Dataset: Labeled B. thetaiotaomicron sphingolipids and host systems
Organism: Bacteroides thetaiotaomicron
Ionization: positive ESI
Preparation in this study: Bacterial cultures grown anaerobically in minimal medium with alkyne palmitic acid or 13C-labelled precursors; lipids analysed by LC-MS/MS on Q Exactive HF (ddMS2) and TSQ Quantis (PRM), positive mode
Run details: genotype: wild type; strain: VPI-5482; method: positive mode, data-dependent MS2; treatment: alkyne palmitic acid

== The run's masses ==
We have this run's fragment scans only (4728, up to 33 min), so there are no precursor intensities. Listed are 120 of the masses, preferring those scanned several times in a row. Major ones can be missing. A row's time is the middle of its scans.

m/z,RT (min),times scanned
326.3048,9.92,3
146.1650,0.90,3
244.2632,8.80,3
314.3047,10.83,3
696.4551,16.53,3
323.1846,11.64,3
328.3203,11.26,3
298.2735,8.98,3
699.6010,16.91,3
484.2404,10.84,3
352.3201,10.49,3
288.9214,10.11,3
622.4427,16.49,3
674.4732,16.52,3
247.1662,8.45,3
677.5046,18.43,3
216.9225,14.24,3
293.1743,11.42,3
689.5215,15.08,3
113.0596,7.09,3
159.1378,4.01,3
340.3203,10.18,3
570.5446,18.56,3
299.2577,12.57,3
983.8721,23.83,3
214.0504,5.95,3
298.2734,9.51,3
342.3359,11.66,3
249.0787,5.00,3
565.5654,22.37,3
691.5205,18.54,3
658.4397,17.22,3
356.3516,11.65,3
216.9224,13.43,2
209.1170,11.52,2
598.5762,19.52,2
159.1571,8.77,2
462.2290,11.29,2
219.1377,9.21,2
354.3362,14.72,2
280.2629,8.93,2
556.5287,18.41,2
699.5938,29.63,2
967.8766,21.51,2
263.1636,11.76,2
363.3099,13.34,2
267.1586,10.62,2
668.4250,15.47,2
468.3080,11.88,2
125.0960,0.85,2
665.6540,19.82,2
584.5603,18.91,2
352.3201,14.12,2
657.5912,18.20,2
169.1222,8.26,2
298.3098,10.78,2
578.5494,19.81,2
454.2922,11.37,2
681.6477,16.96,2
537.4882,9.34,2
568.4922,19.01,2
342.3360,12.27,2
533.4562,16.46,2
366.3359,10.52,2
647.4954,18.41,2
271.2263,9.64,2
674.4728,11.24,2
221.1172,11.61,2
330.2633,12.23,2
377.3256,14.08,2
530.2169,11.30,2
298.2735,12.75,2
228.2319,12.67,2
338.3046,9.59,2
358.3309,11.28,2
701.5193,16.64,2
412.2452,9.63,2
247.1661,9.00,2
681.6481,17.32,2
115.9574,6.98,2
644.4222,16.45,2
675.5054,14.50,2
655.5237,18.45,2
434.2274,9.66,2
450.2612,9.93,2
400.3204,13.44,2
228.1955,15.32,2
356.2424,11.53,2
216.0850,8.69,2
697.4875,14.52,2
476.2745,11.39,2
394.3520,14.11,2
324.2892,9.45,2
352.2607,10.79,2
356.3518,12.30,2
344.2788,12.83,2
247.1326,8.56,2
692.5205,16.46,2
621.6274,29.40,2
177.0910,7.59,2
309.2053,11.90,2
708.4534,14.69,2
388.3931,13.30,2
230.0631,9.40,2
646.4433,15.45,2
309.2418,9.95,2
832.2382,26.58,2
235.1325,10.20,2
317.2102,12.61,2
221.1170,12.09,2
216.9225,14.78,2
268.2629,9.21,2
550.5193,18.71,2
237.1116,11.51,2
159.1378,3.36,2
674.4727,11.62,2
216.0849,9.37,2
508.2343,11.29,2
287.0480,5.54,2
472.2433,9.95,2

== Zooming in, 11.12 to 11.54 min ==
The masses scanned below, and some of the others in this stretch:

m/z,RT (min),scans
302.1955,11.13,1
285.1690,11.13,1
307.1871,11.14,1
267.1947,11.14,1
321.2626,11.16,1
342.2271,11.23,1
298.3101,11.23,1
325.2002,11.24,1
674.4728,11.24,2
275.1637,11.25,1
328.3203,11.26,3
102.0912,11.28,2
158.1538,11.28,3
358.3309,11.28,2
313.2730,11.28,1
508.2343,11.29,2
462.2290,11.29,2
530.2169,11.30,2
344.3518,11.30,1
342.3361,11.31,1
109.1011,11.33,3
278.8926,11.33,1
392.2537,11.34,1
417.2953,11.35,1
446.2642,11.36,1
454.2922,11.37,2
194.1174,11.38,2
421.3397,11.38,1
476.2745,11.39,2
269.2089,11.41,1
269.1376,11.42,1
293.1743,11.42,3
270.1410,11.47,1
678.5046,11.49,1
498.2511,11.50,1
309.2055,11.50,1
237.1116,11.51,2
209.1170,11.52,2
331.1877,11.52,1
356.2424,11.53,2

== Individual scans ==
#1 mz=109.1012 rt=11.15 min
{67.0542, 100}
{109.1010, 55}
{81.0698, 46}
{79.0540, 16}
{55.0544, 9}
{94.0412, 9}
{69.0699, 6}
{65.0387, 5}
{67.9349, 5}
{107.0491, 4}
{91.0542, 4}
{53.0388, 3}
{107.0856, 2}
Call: Ion formula C8H13+; adduct and structure open. May be an in-source fragment.
Peak formulas, by exact mass:
  109.1010 precursor
  81.0698 C6H9+ loss of C2H4
  79.0540 C6H7+ loss of C2H6
  69.0699 C5H9+ loss of C3H4
  67.0542 C5H7+ loss of C3H6
  65.0387 C5H5+ loss of C3H8
  55.0544 C4H7+ loss of C4H6

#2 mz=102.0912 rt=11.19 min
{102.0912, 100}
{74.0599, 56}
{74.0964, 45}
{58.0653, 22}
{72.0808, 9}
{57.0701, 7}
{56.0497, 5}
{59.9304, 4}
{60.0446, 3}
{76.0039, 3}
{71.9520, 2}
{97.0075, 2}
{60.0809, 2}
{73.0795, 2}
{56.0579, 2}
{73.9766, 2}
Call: Ion formula C5H12NO+; adduct and structure open. May be an in-source fragment.
Peak formulas, by exact mass:
  102.0912 precursor
  74.0964 C4H12N+ loss of CO
  74.0599 C3H8NO+ loss of C2H4
  72.0808 C4H10N+ loss of CH2O
  60.0446 C2H6NO+ loss of C3H6
  58.0653 C3H8N+ loss of C2H4O
  57.0701 C4H9+ loss of CH3NO
  56.0497 C3H6N+ loss of C2H6O

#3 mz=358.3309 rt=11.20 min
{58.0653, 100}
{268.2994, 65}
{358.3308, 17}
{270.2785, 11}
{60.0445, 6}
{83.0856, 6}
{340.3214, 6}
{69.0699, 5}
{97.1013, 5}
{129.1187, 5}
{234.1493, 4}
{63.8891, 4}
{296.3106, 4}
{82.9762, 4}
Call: Tentative composition C21H44NO3+.
Peak formulas, by exact mass:
  358.3308 precursor
  340.3214 C21H42NO2+ loss of H2O
  270.2785 C17H36NO+ loss of C4H8O2
  268.2994 C18H38N+ loss of C3H6O3
  97.1013 C7H13+
  83.0856 C6H11+
  69.0699 C5H9+
  60.0445 C2H6NO+
  58.0653 C3H8N+

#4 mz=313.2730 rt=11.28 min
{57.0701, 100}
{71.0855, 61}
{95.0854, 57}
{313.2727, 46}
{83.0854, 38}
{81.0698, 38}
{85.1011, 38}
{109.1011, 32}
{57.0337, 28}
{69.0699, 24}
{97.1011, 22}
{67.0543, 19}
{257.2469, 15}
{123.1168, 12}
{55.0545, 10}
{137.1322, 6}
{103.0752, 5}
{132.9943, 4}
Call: Ion formula C19H37O3+; adduct and structure open. May be an in-source fragment.
Peak formulas, by exact mass:
  313.2727 precursor
  257.2469 C16H33O2+ loss of C3H4O
  137.1322 C10H17+
  123.1168 C9H15+
  109.1011 C8H13+
  103.0752 C5H11O2+
  97.1011 C7H13+
  95.0854 C7H11+
  85.1011 C6H13+
  83.0854 C6H11+
  81.0698 C6H9+
  71.0855 C5H11+
  69.0699 C5H9+
  67.0543 C5H7+
  57.0701 C4H9+
  57.0337 C3H5O+
  55.0545 C4H7+

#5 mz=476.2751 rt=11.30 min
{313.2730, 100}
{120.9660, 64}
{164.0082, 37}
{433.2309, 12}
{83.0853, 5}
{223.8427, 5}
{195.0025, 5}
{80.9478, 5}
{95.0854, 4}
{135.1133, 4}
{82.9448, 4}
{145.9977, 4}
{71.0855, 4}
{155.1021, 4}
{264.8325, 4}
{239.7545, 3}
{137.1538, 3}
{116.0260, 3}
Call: Ion C21H44NNaO7P+, likely [M+Na]+ of C21H44NO7P; structure open.
Peak formulas, by exact mass:
  433.2309 C19H39NaO7P+ loss of C2H5N
  313.2730 C19H37O3+
  195.0025 C3H9NaO6P+
  164.0082 C2H8NNaO4P+
  95.0854 C7H11+
  83.0853 C6H11+

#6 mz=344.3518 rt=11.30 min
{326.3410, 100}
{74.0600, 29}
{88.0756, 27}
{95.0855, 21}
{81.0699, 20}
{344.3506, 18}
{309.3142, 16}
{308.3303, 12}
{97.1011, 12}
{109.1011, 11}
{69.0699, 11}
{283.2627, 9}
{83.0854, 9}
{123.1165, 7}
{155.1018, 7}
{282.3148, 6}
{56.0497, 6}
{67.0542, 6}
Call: Tentative composition C21H46NO2+.
Peak formulas, by exact mass:
  344.3506 precursor
  326.3410 C21H44NO+ loss of H2O
  309.3142 C21H41O+ loss of H2O + NH3
  308.3303 C21H42N+ loss of 2 H2O
  282.3148 C19H40N+ loss of C2H6O2
  123.1165 C9H15+
  109.1011 C8H13+
  97.1011 C7H13+
  95.0855 C7H11+
  88.0756 C4H10NO+
  83.0854 C6H11+
  81.0699 C6H9+
  74.0600 C3H8NO+
  69.0699 C5H9+
  67.0542 C5H7+
  56.0497 C3H6N+

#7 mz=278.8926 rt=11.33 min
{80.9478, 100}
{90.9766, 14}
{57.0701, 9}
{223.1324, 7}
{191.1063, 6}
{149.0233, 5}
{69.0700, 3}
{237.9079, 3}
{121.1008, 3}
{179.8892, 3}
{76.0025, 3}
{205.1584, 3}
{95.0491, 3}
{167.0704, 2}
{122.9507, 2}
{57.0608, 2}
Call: Likely inorganic or metal-containing ion.

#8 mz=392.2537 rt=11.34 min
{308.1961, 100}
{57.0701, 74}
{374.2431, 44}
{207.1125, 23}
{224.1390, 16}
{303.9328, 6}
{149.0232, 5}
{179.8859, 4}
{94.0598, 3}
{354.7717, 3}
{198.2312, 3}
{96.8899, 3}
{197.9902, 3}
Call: Ion C21H34N3O4+, likely [M+H]+ of C21H33N3O4; structure open.
Peak formulas, by exact mass:
  374.2431 C21H32N3O3+ loss of H2O
  308.1961 C16H26N3O3+ loss of C5H8O
  224.1390 C11H18N3O2+
  207.1125 C11H15N2O2+
  149.0232 C8H5O3+
  57.0701 C4H9+
Chance of each structure for C21H33N3O4 [M+H]+:
  CC(C)(C)C(=O)Nc1cc(NC(=O)C(C)(C)C)c(O)c(NC(=O)C(C)(C)C)c1 (in silico): 0.19
  not listed: 0.81

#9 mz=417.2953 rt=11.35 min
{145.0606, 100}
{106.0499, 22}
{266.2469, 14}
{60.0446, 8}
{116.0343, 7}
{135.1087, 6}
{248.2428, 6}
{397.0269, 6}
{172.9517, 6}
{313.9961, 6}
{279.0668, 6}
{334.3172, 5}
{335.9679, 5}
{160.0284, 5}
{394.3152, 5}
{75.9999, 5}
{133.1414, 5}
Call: By mass alone: 145.0606 C5H9N2O3+, 116.0343 C4H6NO3+, 106.0499 C3H8NO3+, 60.0446 C2H6NO+. Tentative formulas, best first: C21H41N2O6+, score 0.36.

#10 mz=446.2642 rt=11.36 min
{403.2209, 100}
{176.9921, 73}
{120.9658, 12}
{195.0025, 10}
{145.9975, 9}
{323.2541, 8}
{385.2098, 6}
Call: A weak lead: LPE O-15:1, C20H42NO6P, [M+Na]+.
Peak formulas, by exact mass:
  403.2209 C18H37NaO6P+ loss of C2H5N
  385.2098 C18H35NaO5P+ loss of C2H7NO
  195.0025 C3H9NaO6P+
  176.9921 C3H7NaO5P+
  145.9975 C2H6NNaO3P+

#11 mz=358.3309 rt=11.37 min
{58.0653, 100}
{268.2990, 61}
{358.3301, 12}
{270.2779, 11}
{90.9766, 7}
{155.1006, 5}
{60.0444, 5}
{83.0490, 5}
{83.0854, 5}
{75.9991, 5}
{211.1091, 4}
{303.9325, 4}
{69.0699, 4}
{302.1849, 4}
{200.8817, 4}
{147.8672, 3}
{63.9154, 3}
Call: Tentative composition C21H44NO3+.
Peak formulas, by exact mass:
  358.3301 precursor
  270.2779 C17H36NO+ loss of C4H8O2
  268.2990 C18H38N+ loss of C3H6O3
  83.0854 C6H11+
  83.0490 C5H7O+
  60.0444 C2H6NO+
  58.0653 C3H8N+

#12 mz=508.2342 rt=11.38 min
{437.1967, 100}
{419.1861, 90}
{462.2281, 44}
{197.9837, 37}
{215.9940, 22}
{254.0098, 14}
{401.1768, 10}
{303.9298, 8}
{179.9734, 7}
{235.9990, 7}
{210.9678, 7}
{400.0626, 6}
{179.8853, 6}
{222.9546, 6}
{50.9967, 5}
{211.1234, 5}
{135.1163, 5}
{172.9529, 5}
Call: Precursor loses CH2O2 to 462.2281. By mass alone: 135.1163 C10H15+.

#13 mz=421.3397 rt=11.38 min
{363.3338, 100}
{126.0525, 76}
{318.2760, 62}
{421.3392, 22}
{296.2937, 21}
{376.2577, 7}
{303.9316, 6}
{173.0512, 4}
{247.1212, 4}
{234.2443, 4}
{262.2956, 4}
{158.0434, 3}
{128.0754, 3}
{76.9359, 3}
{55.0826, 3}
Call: [M+Na]+ of C23H46N2O3; probably pendecamaine, CCCCCCCCCCCCCCCC(=O)NCCC[N+](C)(C)CC(=O)[O-] or a near isomer.
Peak formulas, by exact mass:
  421.3392 precursor
  363.3338 C21H44N2NaO+ loss of C2H2O2
  318.2760 C19H37NNaO+
  296.2937 C19H38NO+
  126.0525 C4H9NNaO2+

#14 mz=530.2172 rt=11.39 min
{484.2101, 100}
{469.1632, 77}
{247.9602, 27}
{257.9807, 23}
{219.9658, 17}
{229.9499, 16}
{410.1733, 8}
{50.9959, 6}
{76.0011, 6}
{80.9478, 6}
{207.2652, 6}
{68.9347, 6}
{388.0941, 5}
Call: Tentative formulas, best first: C23H36N3O9S+, score 0.15.

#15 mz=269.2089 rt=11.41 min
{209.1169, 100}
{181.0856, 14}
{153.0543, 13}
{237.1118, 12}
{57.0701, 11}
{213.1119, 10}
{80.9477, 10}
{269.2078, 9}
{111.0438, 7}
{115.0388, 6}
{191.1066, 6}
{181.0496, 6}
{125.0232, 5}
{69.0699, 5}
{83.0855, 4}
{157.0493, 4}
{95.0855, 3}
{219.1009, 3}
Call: By mass alone: 111.0438 C6H7O2+, 57.0701 C4H9+.

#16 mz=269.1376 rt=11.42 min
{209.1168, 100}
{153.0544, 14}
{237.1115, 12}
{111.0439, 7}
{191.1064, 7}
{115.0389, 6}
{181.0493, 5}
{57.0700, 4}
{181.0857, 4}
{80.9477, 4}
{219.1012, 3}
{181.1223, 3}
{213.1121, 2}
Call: Ion C14H21O5+, likely [M+H]+ of C14H20O5; structure open.
Peak formulas, by exact mass:
  237.1115 C13H17O4+ loss of CH4O
  209.1168 C12H17O3+ loss of C2H4O2
  191.1064 C12H15O2+ loss of C2H6O3
  181.0493 C9H9O4+ loss of C5H12O
  153.0544 C8H9O3+
  115.0389 C5H7O3+
  111.0439 C6H7O2+
  57.0700 C4H9+
Chance of each structure for C14H20O5 [M+H]+:
  methyl 5-(4,4-dimethyl-2,6-dioxocyclohexyl)-5-oxopentanoate, COC(=O)CCCC(=O)C1C(=O)CC(C)(C)CC1=O: 0.18
  COC(=O)CC1CCOC(=O)C12CC(C)(C)CC2=O: 0.12
  COC(=O)CCC(O)=C1C(=O)CC(C)(C)C(C)C1=O (in silico): 0.04
  not listed: 0.66

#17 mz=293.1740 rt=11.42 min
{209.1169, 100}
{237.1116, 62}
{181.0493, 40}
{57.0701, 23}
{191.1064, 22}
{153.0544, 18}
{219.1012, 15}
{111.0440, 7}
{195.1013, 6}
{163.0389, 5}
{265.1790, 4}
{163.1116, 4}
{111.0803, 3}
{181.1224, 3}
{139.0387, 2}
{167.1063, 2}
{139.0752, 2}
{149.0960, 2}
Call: Ion C17H25O4+, likely [M+H]+ of C17H24O4; structure open.
Peak formulas, by exact mass:
  265.1790 C16H25O3+ loss of CO
  237.1116 C13H17O4+ loss of C4H8
  219.1012 C13H15O3+ loss of C4H10O
  209.1169 C12H17O3+ loss of C5H8O
  195.1013 C11H15O3+ loss of C6H10O
  191.1064 C12H15O2+
  181.0493 C9H9O4+
  163.1116 C11H15O+
  163.0389 C9H7O3+
  153.0544 C8H9O3+
  111.0440 C6H7O2+
  57.0701 C4H9+

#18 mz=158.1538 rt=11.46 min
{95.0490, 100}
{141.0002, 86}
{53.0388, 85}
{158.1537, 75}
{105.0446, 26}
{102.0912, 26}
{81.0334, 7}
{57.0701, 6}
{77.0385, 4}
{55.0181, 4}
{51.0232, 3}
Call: Ion C9H20NO+, likely [M+H]+ of C9H19NO; structure open. Much of the strong signal is not assigned to this ion.

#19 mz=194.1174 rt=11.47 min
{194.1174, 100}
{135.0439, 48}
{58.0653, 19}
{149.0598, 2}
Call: Tentatively (4-carboxyphenyl)methyl-trimethylazanium, C[N+](C)(C)Cc1ccc(C(=O)O)cc1 or a related isomer (C11H16NO2, [M]+).
Peak formulas, by exact mass:
  194.1174 precursor
  135.0439 C8H7O2+ loss of C3H9N
  58.0653 C3H8N+
Chance of each structure for C11H16NO2 [M]+:
  (4-carboxyphenyl)methyl-trimethylazanium, C[N+](C)(C)Cc1ccc(C(=O)O)cc1: 0.35
  (3-carboxyphenyl)methyl-trimethylazanium, C[N+](C)(C)Cc1cccc(C(=O)O)c1: 0.06
  not listed: 0.59

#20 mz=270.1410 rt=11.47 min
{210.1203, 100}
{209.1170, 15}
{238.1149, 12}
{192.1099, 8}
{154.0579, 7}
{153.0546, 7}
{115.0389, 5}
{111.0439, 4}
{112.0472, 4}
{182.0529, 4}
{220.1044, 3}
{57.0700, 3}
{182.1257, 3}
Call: Tentative composition C14H21O5+. What was isolated is the M+1 isotope of that ion.

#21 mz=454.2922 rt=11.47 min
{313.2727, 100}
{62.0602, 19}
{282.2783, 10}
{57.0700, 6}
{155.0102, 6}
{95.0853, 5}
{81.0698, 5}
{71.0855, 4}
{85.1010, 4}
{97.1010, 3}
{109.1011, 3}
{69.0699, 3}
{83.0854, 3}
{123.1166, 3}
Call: Appears at about the same time as scan 5, and together they fit one molecule, C21H44NO7P, as [M+Na]+ there and [M+H]+ here. lysophosphatidylethanolamine; LPE 16:0; C21H44NO7P; [M+H]+.
Peak formulas, by exact mass:
  313.2727 C19H37O3+
  282.2783 C18H36NO+
  155.0102 C3H8O5P+
  95.0853 C7H11+
  81.0698 C6H9+
  71.0855 C5H11+
  62.0602 C2H8NO+
  57.0700 C4H9+

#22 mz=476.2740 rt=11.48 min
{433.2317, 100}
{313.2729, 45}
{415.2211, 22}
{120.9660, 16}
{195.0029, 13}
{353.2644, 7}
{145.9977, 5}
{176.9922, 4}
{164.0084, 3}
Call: Appears at about the same time as scan 21, and the two masses fit one molecule, C21H44NO7P, as [M+H]+ there and [M+Na]+ here. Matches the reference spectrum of LPE 16:0: C21H44NO7P, ion [M+Na]+.
Peak formulas, by exact mass:
  433.2317 C19H39NaO7P+ loss of C2H5N
  415.2211 C19H37NaO6P+ loss of C2H7NO
  313.2729 C19H37O3+
  195.0029 C3H9NaO6P+
  176.9922 C3H7NaO5P+
  164.0084 C2H8NNaO4P+
  145.9977 C2H6NNaO3P+

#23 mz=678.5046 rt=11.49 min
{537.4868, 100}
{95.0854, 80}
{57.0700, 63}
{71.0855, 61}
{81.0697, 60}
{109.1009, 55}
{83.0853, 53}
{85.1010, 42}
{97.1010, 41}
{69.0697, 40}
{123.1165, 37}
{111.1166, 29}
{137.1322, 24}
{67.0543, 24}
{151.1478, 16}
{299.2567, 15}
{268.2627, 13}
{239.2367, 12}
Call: Level 3: PE 31:0 | C36H72NO8P | [M+H]+.
Peak formulas, by exact mass:
  537.4868 C34H65O4+
  299.2567 C18H35O3+
  268.2627 C17H34NO+
  239.2367 C16H31O+
  151.1478 C11H19+
  137.1322 C10H17+
  123.1165 C9H15+
  111.1166 C8H15+
  109.1009 C8H13+
  97.1010 C7H13+
  95.0854 C7H11+
  85.1010 C6H13+
  83.0853 C6H11+
  81.0697 C6H9+
  71.0855 C5H11+
  69.0697 C5H9+
  67.0543 C5H7+
  57.0700 C4H9+

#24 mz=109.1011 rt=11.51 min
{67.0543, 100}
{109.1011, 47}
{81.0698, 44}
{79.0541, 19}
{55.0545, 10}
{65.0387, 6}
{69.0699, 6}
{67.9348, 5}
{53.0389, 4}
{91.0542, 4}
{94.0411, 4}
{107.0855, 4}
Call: Ion formula C8H13+; adduct and structure open. May be an in-source fragment.
Peak formulas, by exact mass:
  109.1011 precursor
  81.0698 C6H9+ loss of C2H4
  79.0541 C6H7+ loss of C2H6
  69.0699 C5H9+ loss of C3H4
  67.0543 C5H7+ loss of C3H6
  65.0387 C5H5+ loss of C3H8
  55.0545 C4H7+ loss of C4H6
  53.0389 C4H5+ loss of C4H8

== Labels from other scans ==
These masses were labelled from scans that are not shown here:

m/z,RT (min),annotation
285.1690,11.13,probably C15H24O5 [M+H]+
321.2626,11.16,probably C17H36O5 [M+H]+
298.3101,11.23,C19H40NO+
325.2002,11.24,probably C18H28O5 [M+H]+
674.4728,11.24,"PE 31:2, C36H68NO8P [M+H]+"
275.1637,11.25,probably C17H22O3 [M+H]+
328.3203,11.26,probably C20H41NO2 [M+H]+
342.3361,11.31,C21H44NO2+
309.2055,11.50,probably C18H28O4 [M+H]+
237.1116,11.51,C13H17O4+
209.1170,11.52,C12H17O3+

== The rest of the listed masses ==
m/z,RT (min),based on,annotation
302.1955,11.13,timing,probably [M+NH4]+ of the molecule that gives 285.1690 (C15H24O5)
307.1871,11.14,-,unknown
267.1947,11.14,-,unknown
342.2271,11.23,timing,probably [M+NH4]+ of the molecule that gives 325.2002 (C18H28O5)
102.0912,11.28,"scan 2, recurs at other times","C5H12NO+ (perhaps background, or a peak's tail)"
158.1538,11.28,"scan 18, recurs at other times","probably C9H19NO [M+H]+ (the spectrum may be mixed) (perhaps background, or a peak's tail)"
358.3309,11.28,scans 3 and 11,tentatively C21H44NO3+
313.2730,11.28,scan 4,C19H37O3+
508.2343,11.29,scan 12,unknown
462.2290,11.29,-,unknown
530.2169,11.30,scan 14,unknown
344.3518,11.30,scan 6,tentatively C21H46NO2+
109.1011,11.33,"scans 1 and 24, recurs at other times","C8H13+ (perhaps background, or a peak's tail)"
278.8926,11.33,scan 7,probably an inorganic or metal-containing ion
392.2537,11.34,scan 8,probably C21H33N3O4 [M+H]+
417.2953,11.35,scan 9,unknown
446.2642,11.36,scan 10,"tentatively LPE O-15:1, C20H42NO6P [M+Na]+"
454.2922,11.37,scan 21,"LPE 16:0, C21H44NO7P [M+H]+"
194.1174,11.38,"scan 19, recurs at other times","tentatively (4-carboxyphenyl)methyl-trimethylazanium or an isomer, C11H16NO2 [M]+, usually a lab contaminant (perhaps background, or a peak's tail)"
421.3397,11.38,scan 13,"likely pendecamaine or an isomer, C23H46N2O3 [M+Na]+, usually a lab contaminant"
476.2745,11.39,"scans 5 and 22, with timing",probably [M+Na]+ of the molecule that gives 454.2922 (LPE 16:0)
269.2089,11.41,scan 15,unknown
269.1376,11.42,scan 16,probably C14H20O5 [M+H]+
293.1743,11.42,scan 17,probably C17H24O4 [M+H]+
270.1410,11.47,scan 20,perhaps an isotope peak of C14H21O5+
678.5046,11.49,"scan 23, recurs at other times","PE 31:0, C36H72NO8P [M+H]+ (perhaps background, or a peak's tail)"
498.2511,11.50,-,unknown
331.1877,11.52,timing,probably [M+Na]+ of the molecule that gives 309.2055 (C18H28O4)
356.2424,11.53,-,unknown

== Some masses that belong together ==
- At 11.13 min, 2 masses probably come from one molecule, C15H24O5: 285.1690 [M+H]+ and 302.1955 [M+NH4]+.
- At 11.24 min, 2 masses probably come from one molecule, C18H28O5: 325.2002 [M+H]+ and 342.2271 [M+NH4]+.
- At 11.37 min, 2 masses probably come from one molecule, LPE 16:0 (C21H44NO7P): 454.2922 [M+H]+ and 476.2745 [M+Na]+.
- At 11.50 min, 2 masses probably come from one molecule, C18H28O4: 309.2055 [M+H]+ and 331.1877 [M+Na]+.